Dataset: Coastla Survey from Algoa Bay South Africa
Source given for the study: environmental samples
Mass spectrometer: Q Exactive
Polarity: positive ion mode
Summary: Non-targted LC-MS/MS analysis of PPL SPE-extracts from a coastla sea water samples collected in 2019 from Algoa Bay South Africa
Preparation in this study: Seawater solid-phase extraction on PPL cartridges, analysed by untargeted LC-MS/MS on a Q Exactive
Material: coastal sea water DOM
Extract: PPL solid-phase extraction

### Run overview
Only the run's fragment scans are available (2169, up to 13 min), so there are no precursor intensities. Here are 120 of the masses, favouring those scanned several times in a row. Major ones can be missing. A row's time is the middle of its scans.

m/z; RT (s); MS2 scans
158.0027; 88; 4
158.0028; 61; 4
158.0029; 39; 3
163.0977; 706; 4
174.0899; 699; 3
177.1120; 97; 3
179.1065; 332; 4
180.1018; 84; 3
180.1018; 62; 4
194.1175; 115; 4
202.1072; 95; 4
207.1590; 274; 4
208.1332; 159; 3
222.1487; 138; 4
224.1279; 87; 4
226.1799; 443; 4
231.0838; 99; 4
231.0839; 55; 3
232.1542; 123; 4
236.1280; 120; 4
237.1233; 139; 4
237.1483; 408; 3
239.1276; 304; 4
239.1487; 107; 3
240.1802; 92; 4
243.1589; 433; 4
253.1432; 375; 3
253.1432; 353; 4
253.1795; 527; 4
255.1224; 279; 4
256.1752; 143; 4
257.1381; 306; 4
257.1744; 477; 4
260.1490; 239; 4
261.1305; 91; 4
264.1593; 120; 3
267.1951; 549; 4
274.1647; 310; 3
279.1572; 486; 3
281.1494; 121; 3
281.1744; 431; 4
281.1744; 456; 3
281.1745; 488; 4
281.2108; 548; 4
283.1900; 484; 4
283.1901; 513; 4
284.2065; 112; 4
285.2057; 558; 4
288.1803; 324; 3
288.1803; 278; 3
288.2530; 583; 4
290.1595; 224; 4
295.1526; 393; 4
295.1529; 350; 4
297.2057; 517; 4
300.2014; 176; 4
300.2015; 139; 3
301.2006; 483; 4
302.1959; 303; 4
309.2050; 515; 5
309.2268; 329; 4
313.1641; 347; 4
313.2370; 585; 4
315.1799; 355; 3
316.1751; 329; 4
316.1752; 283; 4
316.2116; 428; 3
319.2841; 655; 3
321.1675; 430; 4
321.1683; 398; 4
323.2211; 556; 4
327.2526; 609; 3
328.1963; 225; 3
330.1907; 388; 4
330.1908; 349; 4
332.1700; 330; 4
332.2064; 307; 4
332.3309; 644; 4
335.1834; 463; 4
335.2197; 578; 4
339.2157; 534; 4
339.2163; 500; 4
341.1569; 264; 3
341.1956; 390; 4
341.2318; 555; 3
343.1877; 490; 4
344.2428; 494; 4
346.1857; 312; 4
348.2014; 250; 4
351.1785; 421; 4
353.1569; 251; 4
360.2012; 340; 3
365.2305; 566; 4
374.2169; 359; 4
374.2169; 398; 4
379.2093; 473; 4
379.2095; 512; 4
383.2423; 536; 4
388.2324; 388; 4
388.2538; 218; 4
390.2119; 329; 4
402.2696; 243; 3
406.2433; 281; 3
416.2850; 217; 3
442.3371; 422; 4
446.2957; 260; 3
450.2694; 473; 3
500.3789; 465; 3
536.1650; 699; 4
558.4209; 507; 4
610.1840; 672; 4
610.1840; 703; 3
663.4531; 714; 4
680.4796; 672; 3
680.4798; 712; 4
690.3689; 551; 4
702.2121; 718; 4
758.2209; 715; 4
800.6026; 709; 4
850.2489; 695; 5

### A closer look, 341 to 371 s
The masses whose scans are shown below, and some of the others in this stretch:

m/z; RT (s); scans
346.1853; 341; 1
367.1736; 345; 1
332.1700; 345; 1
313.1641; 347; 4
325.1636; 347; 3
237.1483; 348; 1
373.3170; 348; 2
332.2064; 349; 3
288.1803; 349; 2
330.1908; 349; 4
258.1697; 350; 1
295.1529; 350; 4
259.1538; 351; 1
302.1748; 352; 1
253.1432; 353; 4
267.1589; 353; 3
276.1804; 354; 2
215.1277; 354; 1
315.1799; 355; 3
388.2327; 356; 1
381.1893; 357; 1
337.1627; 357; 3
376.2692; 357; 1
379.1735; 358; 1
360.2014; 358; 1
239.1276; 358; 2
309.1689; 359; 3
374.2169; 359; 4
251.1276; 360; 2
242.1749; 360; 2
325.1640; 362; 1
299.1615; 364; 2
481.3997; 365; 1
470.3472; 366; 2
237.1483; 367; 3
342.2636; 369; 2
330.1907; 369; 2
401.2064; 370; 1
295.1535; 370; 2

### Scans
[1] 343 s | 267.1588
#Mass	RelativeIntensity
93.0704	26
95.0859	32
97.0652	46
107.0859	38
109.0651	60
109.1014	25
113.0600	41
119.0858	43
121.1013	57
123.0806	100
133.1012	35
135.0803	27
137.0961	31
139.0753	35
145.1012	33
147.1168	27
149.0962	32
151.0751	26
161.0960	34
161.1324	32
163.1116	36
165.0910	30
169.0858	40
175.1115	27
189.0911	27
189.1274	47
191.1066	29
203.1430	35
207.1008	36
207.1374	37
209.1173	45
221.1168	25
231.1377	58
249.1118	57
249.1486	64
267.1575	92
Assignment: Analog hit: parthenolide | C=C1C(=O)OC2C1CCC(C)=CCCC1(C)OC21 | [M+H]+ | delta +18.0106 | +H2O. That gives C15H23O4+. The link is tentative.
Fragment ions: 93.0704 = C7H9+ loss of C8H14O4; 95.0859 = C7H11+ loss of C8H12O4; 97.0652 = C6H9O+ loss of C9H14O3; 107.0859 = C8H11+ loss of C7H12O4; 109.0651 = C7H9O+ loss of C8H14O3; 109.1014 = C8H13+ loss of C7H10O4; 119.0858 = C9H11+ loss of C6H12O4; 133.1012 = C10H13+ loss of C5H10O4; 135.0803 = C9H11O+ loss of C6H12O3; 139.0753 = C8H11O2+ loss of C7H12O2; 145.1012 = C11H13+ loss of C4H10O4; 147.1168 = C11H15+ loss of C4H8O4; 149.0962 = C10H13O+ loss of C5H10O3; 151.0751 = C9H11O2+ loss of C6H12O2; 161.0960 = C11H13O+ loss of C4H10O3; 161.1324 = C12H17+ loss of C3H6O4; 163.1116 = C11H15O+ loss of C4H8O3; 165.0910 = C10H13O2+ loss of C5H10O2; 169.0858 = C9H13O3+ loss of C6H10O; 175.1115 = C12H15O+ loss of C3H8O3; 189.0911 = C12H13O2+; 189.1274 = C13H17O+ loss of C2H6O3; 191.1066 = C12H15O2+ loss of C3H8O2; 203.1430 = C14H19O+ loss of CH2O2 + H2O; 207.1374 = C13H19O2+ loss of C2H4O2; 209.1173 = C12H17O3+ loss of C3H6O; 221.1168 = C13H17O3+ loss of C2H6O; 231.1377 = C15H19O2+ loss of 2 H2O; 249.1486 = C15H21O3+ loss of H2O; 267.1575 = precursor

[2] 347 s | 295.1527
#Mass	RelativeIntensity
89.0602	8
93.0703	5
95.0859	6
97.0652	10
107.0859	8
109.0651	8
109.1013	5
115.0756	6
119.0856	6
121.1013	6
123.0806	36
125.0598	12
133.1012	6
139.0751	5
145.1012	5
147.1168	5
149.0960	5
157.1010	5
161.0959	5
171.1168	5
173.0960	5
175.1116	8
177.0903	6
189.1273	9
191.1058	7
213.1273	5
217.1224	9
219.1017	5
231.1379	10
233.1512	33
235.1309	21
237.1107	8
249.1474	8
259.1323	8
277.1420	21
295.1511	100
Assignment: Precursor loses H2O to 277.1420, 2 H2O to 259.1323, CH2O2 to 249.1474, CH2O2 + H2O to 231.1379. Low-mass fragments fit 173.0960 C12H13O+, 171.1168 C13H15+, 161.0959 C11H13O+, 157.1010 C12H13+, 149.0960 C10H13O+, 147.1168 C11H15+, 145.1012 C11H13+, 133.1012 C10H13+, 125.0598 C7H9O2+, 119.0856 C9H11+, 115.0756 C6H11O2+, 109.1013 C8H13+, 109.0651 C7H9O+, 107.0859 C8H11+, 97.0652 C6H9O+, 95.0859 C7H11+, 93.0703 C7H9+, 89.0602 C4H9O2+. Possible markers: 89.0602 (polyethylene glycol unit).

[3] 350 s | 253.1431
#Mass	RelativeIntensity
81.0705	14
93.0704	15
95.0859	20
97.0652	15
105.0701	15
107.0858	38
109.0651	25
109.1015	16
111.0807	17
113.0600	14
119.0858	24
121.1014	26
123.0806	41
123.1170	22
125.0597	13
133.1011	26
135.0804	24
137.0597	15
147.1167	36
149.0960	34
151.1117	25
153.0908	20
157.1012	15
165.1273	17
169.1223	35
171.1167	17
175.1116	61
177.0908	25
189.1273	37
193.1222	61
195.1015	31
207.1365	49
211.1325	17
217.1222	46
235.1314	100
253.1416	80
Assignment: Precursor loses 2 H2O to 217.1222, C2H4O2 to 193.1222, CH2O2 + H2O to 189.1273, C6H10O4 to 107.0858. Low-mass fragments fit 169.1223 C10H17O2+, 165.1273 C11H17O+, 151.1117 C10H15O+, 149.0960 C10H13O+, 147.1167 C11H15+, 135.0804 C9H11O+, 133.1011 C10H13+, 125.0597 C7H9O2+, 123.1170 C9H15+, 119.0858 C9H11+, 113.0600 C6H9O2+, 111.0807 C7H11O+, 109.1015 C8H13+, 109.0651 C7H9O+, 107.0858 C8H11+, 105.0701 C8H9+, 97.0652 C6H9O+, 95.0859 C7H11+, 93.0704 C7H9+, 81.0705 C6H9+.

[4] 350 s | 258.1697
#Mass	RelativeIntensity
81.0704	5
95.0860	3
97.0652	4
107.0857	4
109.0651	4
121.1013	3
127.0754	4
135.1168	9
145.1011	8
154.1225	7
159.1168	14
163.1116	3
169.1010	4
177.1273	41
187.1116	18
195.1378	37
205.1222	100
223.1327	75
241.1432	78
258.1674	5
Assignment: The ion is C13H24NO4+. Estimated probability 1.00.
Fragment ions: 81.0704 = C6H9+ loss of C7H15NO4; 97.0652 = C6H9O+ loss of C7H15NO3; 107.0857 = C8H11+ loss of C5H13NO4; 127.0754 = C7H11O2+ loss of C6H13NO2; 135.1168 = C10H15+ loss of C3H9NO4; 145.1011 = C11H13+; 154.1225 = C9H16NO+ loss of C4H8O3; 159.1168 = C12H15+; 169.1010 = C13H13+; 177.1273 = C12H17O+; 187.1116 = C13H15O+; 195.1378 = C12H19O2+ loss of CH5NO2; 205.1222 = C13H17O2+ loss of 2 H2O + NH3; 223.1327 = C13H19O3+ loss of H2O + NH3; 241.1432 = C13H21O4+ loss of NH3; 258.1674 = precursor

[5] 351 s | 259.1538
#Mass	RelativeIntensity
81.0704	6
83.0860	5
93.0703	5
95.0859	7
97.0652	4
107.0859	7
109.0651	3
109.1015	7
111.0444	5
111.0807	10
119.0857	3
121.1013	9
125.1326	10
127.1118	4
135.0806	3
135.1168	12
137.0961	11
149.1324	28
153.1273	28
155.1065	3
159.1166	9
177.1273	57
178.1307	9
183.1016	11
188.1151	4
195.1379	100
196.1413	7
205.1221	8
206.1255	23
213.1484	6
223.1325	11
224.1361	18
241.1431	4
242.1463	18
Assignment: C13H23O5+; most likely C13H22O5 as [M+H]+. No structure assigned. Estimated probability 0.99.
Fragment ions: 81.0704 = C6H9+ loss of C7H14O5; 83.0860 = C6H11+ loss of C7H12O5; 93.0703 = C7H9+ loss of C6H14O5; 95.0859 = C7H11+ loss of C6H12O5; 97.0652 = C6H9O+ loss of C7H14O4; 107.0859 = C8H11+ loss of C5H12O5; 109.1015 = C8H13+ loss of C5H10O5; 111.0444 = C6H7O2+ loss of C7H16O3; 111.0807 = C7H11O+ loss of C6H12O4; 125.1326 = C9H17+ loss of C4H6O5; 127.1118 = C8H15O+ loss of C5H8O4; 135.1168 = C10H15+ loss of C3H8O5; 149.1324 = C11H17+ loss of C2H6O5; 153.1273 = C10H17O+ loss of C3H6O4; 159.1166 = C12H15+; 177.1273 = C12H17O+; 183.1016 = C10H15O3+ loss of C3H8O2; 195.1379 = C12H19O2+ loss of CH2O2 + H2O; 205.1221 = C13H17O2+ loss of 3 H2O; 213.1484 = C12H21O3+ loss of CH2O2; 223.1325 = C13H19O3+ loss of 2 H2O

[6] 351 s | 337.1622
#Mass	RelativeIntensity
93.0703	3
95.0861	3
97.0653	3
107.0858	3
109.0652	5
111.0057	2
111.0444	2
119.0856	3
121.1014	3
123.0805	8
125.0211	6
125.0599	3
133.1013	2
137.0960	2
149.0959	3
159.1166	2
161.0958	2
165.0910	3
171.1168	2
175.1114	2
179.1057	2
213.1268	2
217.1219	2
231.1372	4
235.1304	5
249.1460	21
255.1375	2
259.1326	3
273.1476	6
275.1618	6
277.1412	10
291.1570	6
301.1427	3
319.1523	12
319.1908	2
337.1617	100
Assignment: C16H26NaO6+; most likely C16H26O6 as [M+Na]+. No structure assigned. Another ion of the same compound would help confirm this. Estimated probability 0.79.
Fragment ions: 93.0703 = C7H9+; 95.0861 = C7H11+; 97.0653 = C6H9O+; 107.0858 = C8H11+; 109.0652 = C7H9O+; 111.0057 = C3H4NaO3+; 111.0444 = C6H7O2+; 119.0856 = C9H11+; 125.0211 = C4H6NaO3+; 125.0599 = C7H9O2+; 133.1013 = C10H13+; 149.0959 = C10H13O+ loss of C6H13NaO5; 159.1166 = C12H15+; 161.0958 = C11H13O+; 165.0910 = C10H13O2+ loss of C6H13NaO4; 171.1168 = C13H15+; 175.1114 = C12H15O+; 213.1268 = C15H17O+; 217.1219 = C14H17O2+; 235.1304 = C12H20NaO3+ loss of C4H6O3; 249.1460 = C13H22NaO3+ loss of C3H4O3; 259.1326 = C16H19O3+; 273.1476 = C15H22NaO3+ loss of CH2O2 + H2O; 275.1618 = C15H24NaO3+ loss of CH2O3; 277.1412 = C14H22NaO4+ loss of C2H4O2; 291.1570 = C15H24NaO4+ loss of CH2O2; 319.1523 = C16H24NaO5+ loss of H2O; 337.1617 = precursor

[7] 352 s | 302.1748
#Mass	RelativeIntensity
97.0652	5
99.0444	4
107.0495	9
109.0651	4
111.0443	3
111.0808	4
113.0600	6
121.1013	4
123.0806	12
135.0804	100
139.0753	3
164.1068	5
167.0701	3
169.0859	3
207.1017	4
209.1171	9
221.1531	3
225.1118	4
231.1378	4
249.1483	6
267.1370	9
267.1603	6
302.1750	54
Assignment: C18H24NO3+; most likely C18H20O3 as [M+NH4]+. No structure assigned. Estimated probability 0.85.
Fragment ions: 97.0652 = C6H9O+; 99.0444 = C5H7O2+; 107.0495 = C7H7O+ loss of C11H17NO2; 113.0600 = C6H9O2+ loss of C12H15NO; 135.0804 = C9H11O+ loss of C9H13NO2; 164.1068 = C10H14NO+ loss of C8H10O2; 209.1171 = C12H17O3+ loss of C6H7N; 249.1483 = C15H21O3+ loss of C3H3N; 302.1750 = precursor

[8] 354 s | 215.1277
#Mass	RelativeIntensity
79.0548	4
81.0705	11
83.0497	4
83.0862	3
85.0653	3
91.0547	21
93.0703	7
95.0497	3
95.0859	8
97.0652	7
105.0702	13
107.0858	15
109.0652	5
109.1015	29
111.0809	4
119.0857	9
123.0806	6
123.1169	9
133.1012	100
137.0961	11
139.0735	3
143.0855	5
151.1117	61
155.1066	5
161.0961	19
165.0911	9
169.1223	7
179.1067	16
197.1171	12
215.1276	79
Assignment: A weak lead: FA 11:2;O2, C11H18O4, [M+H]+. Estimated probability 0.61.
Fragment ions: 79.0548 = C6H7+ loss of C5H12O4; 81.0705 = C6H9+ loss of C5H10O4; 91.0547 = C7H7+; 93.0703 = C7H9+ loss of C4H10O4; 95.0859 = C7H11+ loss of C4H8O4; 97.0652 = C6H9O+ loss of C5H10O3; 105.0702 = C8H9+; 107.0858 = C8H11+ loss of C3H8O4; 109.0652 = C7H9O+ loss of C4H10O3; 109.1015 = C8H13+ loss of C3H6O4; 119.0857 = C9H11+; 123.1169 = C9H15+ loss of C2H4O4; 133.1012 = C10H13+; 143.0855 = C11H11+; 151.1117 = C10H15O+ loss of CH2O2 + H2O; 155.1066 = C9H15O2+ loss of C2H4O2; 161.0961 = C11H13O+ loss of 3 H2O; 165.0911 = C10H13O2+; 169.1223 = C10H17O2+ loss of CH2O2; 179.1067 = C11H15O2+ loss of 2 H2O; 197.1171 = C11H17O3+ loss of H2O; 215.1276 = precursor

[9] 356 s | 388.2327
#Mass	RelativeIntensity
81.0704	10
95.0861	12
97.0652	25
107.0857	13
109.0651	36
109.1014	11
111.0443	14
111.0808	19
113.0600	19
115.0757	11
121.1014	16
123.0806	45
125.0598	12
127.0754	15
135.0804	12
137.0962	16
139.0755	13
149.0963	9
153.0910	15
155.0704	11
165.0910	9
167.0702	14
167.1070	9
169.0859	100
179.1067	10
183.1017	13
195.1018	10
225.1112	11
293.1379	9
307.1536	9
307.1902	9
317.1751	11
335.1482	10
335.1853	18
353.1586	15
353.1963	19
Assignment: C19H34NO7+; most likely C19H30O7 as [M+NH4]+. No structure assigned. Estimated probability 0.93.
Fragment ions: 81.0704 = C6H9+; 95.0861 = C7H11+; 97.0652 = C6H9O+; 107.0857 = C8H11+; 109.0651 = C7H9O+; 109.1014 = C8H13+; 111.0443 = C6H7O2+; 111.0808 = C7H11O+; 113.0600 = C6H9O2+; 115.0757 = C6H11O2+; 125.0598 = C7H9O2+; 127.0754 = C7H11O2+; 135.0804 = C9H11O+; 139.0755 = C8H11O2+; 149.0963 = C10H13O+; 153.0910 = C9H13O2+; 155.0704 = C8H11O3+; 165.0910 = C10H13O2+; 167.0702 = C9H11O3+; 167.1070 = C10H15O2+; 169.0859 = C9H13O3+; 179.1067 = C11H15O2+; 183.1017 = C10H15O3+; 195.1018 = C11H15O3+ loss of C8H19NO4; 293.1379 = C16H21O5+; 307.1536 = C17H23O5+; 307.1902 = C18H27O4+; 317.1751 = C19H25O4+; 335.1853 = C19H27O5+ loss of 2 H2O + NH3; 353.1963 = C19H29O6+ loss of H2O + NH3

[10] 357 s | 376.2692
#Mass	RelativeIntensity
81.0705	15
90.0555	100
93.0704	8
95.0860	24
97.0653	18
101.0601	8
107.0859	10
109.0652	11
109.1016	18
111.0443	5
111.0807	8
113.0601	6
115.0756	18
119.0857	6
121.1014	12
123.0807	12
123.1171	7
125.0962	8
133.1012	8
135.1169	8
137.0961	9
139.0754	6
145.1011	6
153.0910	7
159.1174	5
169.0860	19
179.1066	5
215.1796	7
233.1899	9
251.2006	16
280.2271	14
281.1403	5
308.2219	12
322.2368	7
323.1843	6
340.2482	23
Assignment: C19H38NO6+; most likely C19H37NO6 as [M+H]+. No structure assigned. Estimated probability 0.95. Class: Carboxylic acids and derivatives.
Fragment ions: 81.0705 = C6H9+; 90.0555 = C3H8NO2+; 93.0704 = C7H9+; 95.0860 = C7H11+; 97.0653 = C6H9O+; 101.0601 = C5H9O2+; 107.0859 = C8H11+; 109.0652 = C7H9O+; 109.1016 = C8H13+; 111.0443 = C6H7O2+; 111.0807 = C7H11O+; 113.0601 = C6H9O2+; 115.0756 = C6H11O2+; 119.0857 = C9H11+; 123.1171 = C9H15+; 125.0962 = C8H13O+; 133.1012 = C10H13+; 135.1169 = C10H15+; 139.0754 = C8H11O2+; 145.1011 = C11H13+; 153.0910 = C9H13O2+; 159.1174 = C12H15+; 169.0860 = C9H13O3+; 179.1066 = C11H15O2+; 215.1796 = C16H23+; 233.1899 = C16H25O+; 251.2006 = C16H27O2+; 280.2271 = C17H30NO2+; 308.2219 = C18H30NO3+; 340.2482 = C19H34NO4+ loss of 2 H2O

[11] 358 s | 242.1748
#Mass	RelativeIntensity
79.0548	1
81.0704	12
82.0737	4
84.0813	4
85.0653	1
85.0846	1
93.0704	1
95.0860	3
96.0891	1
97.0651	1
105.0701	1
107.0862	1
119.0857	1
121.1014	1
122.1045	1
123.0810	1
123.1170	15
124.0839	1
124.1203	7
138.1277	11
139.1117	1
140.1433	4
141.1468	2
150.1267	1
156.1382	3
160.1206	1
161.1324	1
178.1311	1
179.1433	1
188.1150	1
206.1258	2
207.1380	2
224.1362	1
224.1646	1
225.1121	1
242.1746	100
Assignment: C13H24NO3+; most likely C13H23NO3 as [M+H]+. No structure assigned. Estimated probability 0.84.
Fragment ions: 79.0548 = C6H7+ loss of C7H17NO3; 81.0704 = C6H9+ loss of C7H15NO3; 84.0813 = C5H10N+ loss of C8H14O3; 93.0704 = C7H9+ loss of C6H15NO3; 95.0860 = C7H11+ loss of C6H13NO3; 107.0862 = C8H11+ loss of C5H13NO3; 119.0857 = C9H11+; 123.1170 = C9H15+ loss of C4H9NO3; 138.1277 = C9H16N+ loss of C4H8O3; 140.1433 = C9H18N+ loss of C4H6O3; 156.1382 = C9H18NO+ loss of C4H6O2; 161.1324 = C12H17+; 179.1433 = C12H19O+ loss of CH5NO2; 207.1380 = C13H19O2+ loss of H2O + NH3; 224.1646 = C13H22NO2+ loss of H2O; 242.1746 = precursor
Possible structures for C13H23NO3 [M+H]+ (probability): CC1(C)CC(OC(=O)C2CC2)CC(C)(C)N1O (10%); C=C(C)C(=O)OC1CC(C)(C)N(O)C(C)(C)C1 (5%); not listed (85%)

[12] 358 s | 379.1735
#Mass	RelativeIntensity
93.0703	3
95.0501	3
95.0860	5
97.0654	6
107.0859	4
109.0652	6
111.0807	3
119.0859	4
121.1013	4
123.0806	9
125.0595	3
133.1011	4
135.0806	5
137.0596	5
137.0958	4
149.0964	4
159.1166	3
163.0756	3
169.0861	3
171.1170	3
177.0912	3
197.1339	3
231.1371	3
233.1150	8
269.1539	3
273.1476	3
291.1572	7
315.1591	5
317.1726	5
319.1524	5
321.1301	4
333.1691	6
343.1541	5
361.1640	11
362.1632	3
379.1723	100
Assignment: Precursor loses H2O to 361.1640, 2 H2O to 343.1541, CH2O2 to 333.1691, C2H4O2 to 319.1524. Low-mass fragments fit 171.1170 C13H15+, 159.1166 C12H15+, 149.0964 C10H13O+, 135.0806 C9H11O+, 133.1011 C10H13+, 125.0595 C7H9O2+, 119.0859 C9H11+, 111.0807 C7H11O+, 109.0652 C7H9O+, 107.0859 C8H11+, 97.0654 C6H9O+, 95.0860 C7H11+, 93.0703 C7H9+.

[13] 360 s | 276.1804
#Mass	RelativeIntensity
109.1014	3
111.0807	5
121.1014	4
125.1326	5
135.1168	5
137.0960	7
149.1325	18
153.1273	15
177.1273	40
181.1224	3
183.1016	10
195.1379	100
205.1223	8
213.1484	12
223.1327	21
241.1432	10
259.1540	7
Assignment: Appears at about the same time as scan 5, and the two masses fit one molecule, C13H22O5, as [M+H]+ there and [M+NH4]+ here. That would make the ion C13H26NO5+.
Fragment ions: 109.1014 = C8H13+ loss of C5H13NO5; 111.0807 = C7H11O+ loss of C6H15NO4; 135.1168 = C10H15+; 149.1325 = C11H17+; 153.1273 = C10H17O+ loss of C3H9NO4; 177.1273 = C12H17O+; 181.1224 = C11H17O2+; 195.1379 = C12H19O2+; 205.1223 = C13H17O2+; 223.1327 = C13H19O3+ loss of 2 H2O + NH3; 241.1432 = C13H21O4+ loss of H2O + NH3

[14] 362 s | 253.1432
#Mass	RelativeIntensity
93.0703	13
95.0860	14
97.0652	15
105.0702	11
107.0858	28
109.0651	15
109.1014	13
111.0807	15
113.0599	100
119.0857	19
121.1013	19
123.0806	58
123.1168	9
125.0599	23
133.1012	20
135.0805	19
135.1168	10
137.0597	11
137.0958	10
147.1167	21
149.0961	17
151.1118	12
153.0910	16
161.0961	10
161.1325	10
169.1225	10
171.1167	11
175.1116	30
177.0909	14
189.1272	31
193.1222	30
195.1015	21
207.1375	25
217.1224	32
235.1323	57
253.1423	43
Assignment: The ion is C14H21O4+. Estimated probability 0.99.
Fragment ions: 93.0703 = C7H9+ loss of C7H12O4; 95.0860 = C7H11+ loss of C7H10O4; 97.0652 = C6H9O+ loss of C8H12O3; 105.0702 = C8H9+ loss of C6H12O4; 107.0858 = C8H11+ loss of C6H10O4; 109.0651 = C7H9O+ loss of C7H12O3; 109.1014 = C8H13+ loss of C6H8O4; 111.0807 = C7H11O+ loss of C7H10O3; 113.0599 = C6H9O2+ loss of C8H12O2; 119.0857 = C9H11+ loss of C5H10O4; 123.1168 = C9H15+ loss of C5H6O4; 125.0599 = C7H9O2+ loss of C7H12O2; 133.1012 = C10H13+ loss of C4H8O4; 135.0805 = C9H11O+ loss of C5H10O3; 135.1168 = C10H15+ loss of C4H6O4; 137.0597 = C8H9O2+ loss of C6H12O2; 147.1167 = C11H15+ loss of C3H6O4; 149.0961 = C10H13O+ loss of C4H8O3; 151.1118 = C10H15O+ loss of C4H6O3; 153.0910 = C9H13O2+ loss of C5H8O2; 161.0961 = C11H13O+ loss of C3H8O3; 161.1325 = C12H17+ loss of C2H4O4; 169.1225 = C10H17O2+ loss of C4H4O2; 171.1167 = C13H15+; 175.1116 = C12H15O+ loss of C2H6O3; 177.0909 = C11H13O2+ loss of C3H8O2; 189.1272 = C13H17O+ loss of CH2O2 + H2O; 193.1222 = C12H17O2+ loss of C2H4O2; 195.1015 = C11H15O3+ loss of C3H6O; 207.1375 = C13H19O2+ loss of CH2O2; 217.1224 = C14H17O2+ loss of 2 H2O; 235.1323 = C14H19O3+ loss of H2O; 253.1423 = precursor

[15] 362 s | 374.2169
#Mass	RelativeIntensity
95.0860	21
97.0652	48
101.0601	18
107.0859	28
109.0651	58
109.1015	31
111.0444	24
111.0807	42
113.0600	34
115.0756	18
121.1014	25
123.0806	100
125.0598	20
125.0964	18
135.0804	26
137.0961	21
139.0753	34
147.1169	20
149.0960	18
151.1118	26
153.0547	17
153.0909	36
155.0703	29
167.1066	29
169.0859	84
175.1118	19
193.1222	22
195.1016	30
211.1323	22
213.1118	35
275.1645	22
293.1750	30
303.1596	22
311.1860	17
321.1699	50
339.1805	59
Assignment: C18H32NO7+; most likely C18H28O7 as [M+NH4]+. No structure assigned. Estimated probability 0.97.
Fragment ions: 95.0860 = C7H11+; 97.0652 = C6H9O+; 101.0601 = C5H9O2+; 107.0859 = C8H11+; 109.0651 = C7H9O+; 109.1015 = C8H13+; 111.0444 = C6H7O2+; 111.0807 = C7H11O+; 113.0600 = C6H9O2+; 115.0756 = C6H11O2+; 125.0598 = C7H9O2+; 125.0964 = C8H13O+; 135.0804 = C9H11O+; 139.0753 = C8H11O2+; 147.1169 = C11H15+; 149.0960 = C10H13O+; 151.1118 = C10H15O+; 153.0547 = C8H9O3+; 153.0909 = C9H13O2+; 155.0703 = C8H11O3+; 167.1066 = C10H15O2+; 169.0859 = C9H13O3+; 175.1118 = C12H15O+; 193.1222 = C12H17O2+ loss of C6H15NO5; 195.1016 = C11H15O3+ loss of C7H17NO4; 211.1323 = C12H19O3+ loss of C6H13NO4; 213.1118 = C11H17O4+ loss of C7H15NO3; 275.1645 = C17H23O3+; 293.1750 = C17H25O4+; 303.1596 = C18H23O4+; 311.1860 = C17H27O5+ loss of CH5NO2; 321.1699 = C18H25O5+ loss of 2 H2O + NH3; 339.1805 = C18H27O6+ loss of H2O + NH3

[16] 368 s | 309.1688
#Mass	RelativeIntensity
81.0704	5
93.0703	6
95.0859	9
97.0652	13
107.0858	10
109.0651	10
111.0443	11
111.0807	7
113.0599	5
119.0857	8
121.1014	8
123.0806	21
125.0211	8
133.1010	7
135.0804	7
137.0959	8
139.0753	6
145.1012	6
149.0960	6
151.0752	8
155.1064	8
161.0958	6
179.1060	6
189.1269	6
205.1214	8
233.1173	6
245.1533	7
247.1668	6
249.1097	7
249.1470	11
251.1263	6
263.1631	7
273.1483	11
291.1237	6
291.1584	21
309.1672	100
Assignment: Precursor loses H2O to 291.1584, 2 H2O to 273.1483, CH2O2 to 263.1631, CH2O2 + H2O to 245.1533. Low-mass fragments fit 155.1064 C9H15O2+, 149.0960 C10H13O+, 145.1012 C11H13+, 135.0804 C9H11O+, 133.1010 C10H13+, 119.0857 C9H11+, 113.0599 C6H9O2+, 111.0807 C7H11O+, 111.0443 C6H7O2+, 109.0651 C7H9O+, 107.0858 C8H11+, 97.0652 C6H9O+, 95.0859 C7H11+, 93.0703 C7H9+, 81.0704 C6H9+.

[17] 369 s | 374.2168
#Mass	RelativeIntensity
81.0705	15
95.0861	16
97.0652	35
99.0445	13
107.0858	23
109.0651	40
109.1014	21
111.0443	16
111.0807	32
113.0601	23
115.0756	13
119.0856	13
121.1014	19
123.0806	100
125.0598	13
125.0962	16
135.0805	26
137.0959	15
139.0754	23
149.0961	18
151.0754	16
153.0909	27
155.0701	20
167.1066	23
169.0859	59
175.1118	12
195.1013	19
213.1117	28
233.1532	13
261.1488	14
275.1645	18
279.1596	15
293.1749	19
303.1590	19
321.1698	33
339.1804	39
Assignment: C18H32NO7+; most likely C18H28O7 as [M+NH4]+. No structure assigned. Estimated probability 0.98.
Fragment ions: 81.0705 = C6H9+; 95.0861 = C7H11+; 97.0652 = C6H9O+; 99.0445 = C5H7O2+; 107.0858 = C8H11+; 109.0651 = C7H9O+; 109.1014 = C8H13+; 111.0443 = C6H7O2+; 111.0807 = C7H11O+; 113.0601 = C6H9O2+; 115.0756 = C6H11O2+; 119.0856 = C9H11+; 125.0598 = C7H9O2+; 125.0962 = C8H13O+; 135.0805 = C9H11O+; 139.0754 = C8H11O2+; 149.0961 = C10H13O+; 151.0754 = C9H11O2+; 153.0909 = C9H13O2+; 155.0701 = C8H11O3+; 167.1066 = C10H15O2+; 169.0859 = C9H13O3+; 175.1118 = C12H15O+; 195.1013 = C11H15O3+ loss of C7H17NO4; 213.1117 = C11H17O4+ loss of C7H15NO3; 233.1532 = C15H21O2+; 261.1488 = C16H21O3+; 275.1645 = C17H23O3+; 279.1596 = C16H23O4+; 293.1749 = C17H25O4+; 303.1590 = C18H23O4+; 321.1698 = C18H25O5+ loss of 2 H2O + NH3; 339.1804 = C18H27O6+ loss of H2O + NH3

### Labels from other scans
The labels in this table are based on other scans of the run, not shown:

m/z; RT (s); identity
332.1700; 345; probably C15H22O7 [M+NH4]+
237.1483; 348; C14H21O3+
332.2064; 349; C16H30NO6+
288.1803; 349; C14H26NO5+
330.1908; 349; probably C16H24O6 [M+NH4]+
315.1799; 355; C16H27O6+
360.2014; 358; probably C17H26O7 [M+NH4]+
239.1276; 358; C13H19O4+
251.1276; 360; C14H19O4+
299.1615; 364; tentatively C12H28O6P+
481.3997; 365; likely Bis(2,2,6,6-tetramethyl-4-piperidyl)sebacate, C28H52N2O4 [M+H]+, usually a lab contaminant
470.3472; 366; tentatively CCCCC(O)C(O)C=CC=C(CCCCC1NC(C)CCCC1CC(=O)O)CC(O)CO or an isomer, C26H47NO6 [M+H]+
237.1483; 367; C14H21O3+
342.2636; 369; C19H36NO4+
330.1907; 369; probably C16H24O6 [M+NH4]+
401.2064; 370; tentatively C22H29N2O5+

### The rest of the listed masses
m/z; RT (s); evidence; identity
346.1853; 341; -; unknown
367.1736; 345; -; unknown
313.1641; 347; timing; probably [M+H]+ of the molecule that gives 330.1908 (C16H24O6)
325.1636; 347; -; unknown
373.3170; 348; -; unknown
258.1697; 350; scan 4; C13H24NO4+
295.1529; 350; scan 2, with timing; probably [M+H-H2O]+ of the molecule that gives 330.1908 (C16H24O6)
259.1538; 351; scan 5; probably C13H22O5 [M+H]+
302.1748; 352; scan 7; probably C18H20O3 [M+NH4]+
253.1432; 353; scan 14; C14H21O4+
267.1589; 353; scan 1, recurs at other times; C15H23O4+ (perhaps background, or a peak's tail)
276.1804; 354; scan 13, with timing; probably [M+NH4]+ of the molecule that gives 259.1538 (C13H22O5)
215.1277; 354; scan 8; tentatively FA 11:2;O2, C11H18O4 [M+H]+
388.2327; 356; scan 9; probably C19H30O7 [M+NH4]+
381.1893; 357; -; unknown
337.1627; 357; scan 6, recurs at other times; probably C16H26O6 [M+Na]+ (perhaps background, or a peak's tail)
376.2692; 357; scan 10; probably C19H37NO6 [M+H]+
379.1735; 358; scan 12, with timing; probably [M+Na]+ of the molecule that gives 374.2169 (C18H28O7)
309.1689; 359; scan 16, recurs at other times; unknown (perhaps background, or a peak's tail)
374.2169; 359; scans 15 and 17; probably C18H28O7 [M+NH4]+
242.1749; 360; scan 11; probably C13H23NO3 [M+H]+
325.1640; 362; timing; probably [M+H-H2O]+ of the molecule that gives 360.2014 (C17H26O7)
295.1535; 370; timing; probably [M+H-H2O]+ of the molecule that gives 330.1907 (C16H24O6)

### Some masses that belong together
- At 349 s, 3 masses probably come from one molecule, C16H24O6: 330.1908 [M+NH4]+, 313.1641 [M+H]+ and 295.1529 [M+H-H2O]+.
- At 351 s, 2 masses probably come from one molecule, C13H22O5: 259.1538 [M+H]+ and 276.1804 [M+NH4]+.
- At 358 s, 2 masses probably come from one molecule, C17H26O7: 360.2014 [M+NH4]+ and 325.1640 [M+H-H2O]+.
- At 359 s, 2 masses probably come from one molecule, C18H28O7: 374.2169 [M+NH4]+ and 379.1735 [M+Na]+.
- At 369 s, 2 masses probably come from one molecule, C16H24O6: 330.1907 [M+NH4]+ and 295.1535 [M+H-H2O]+.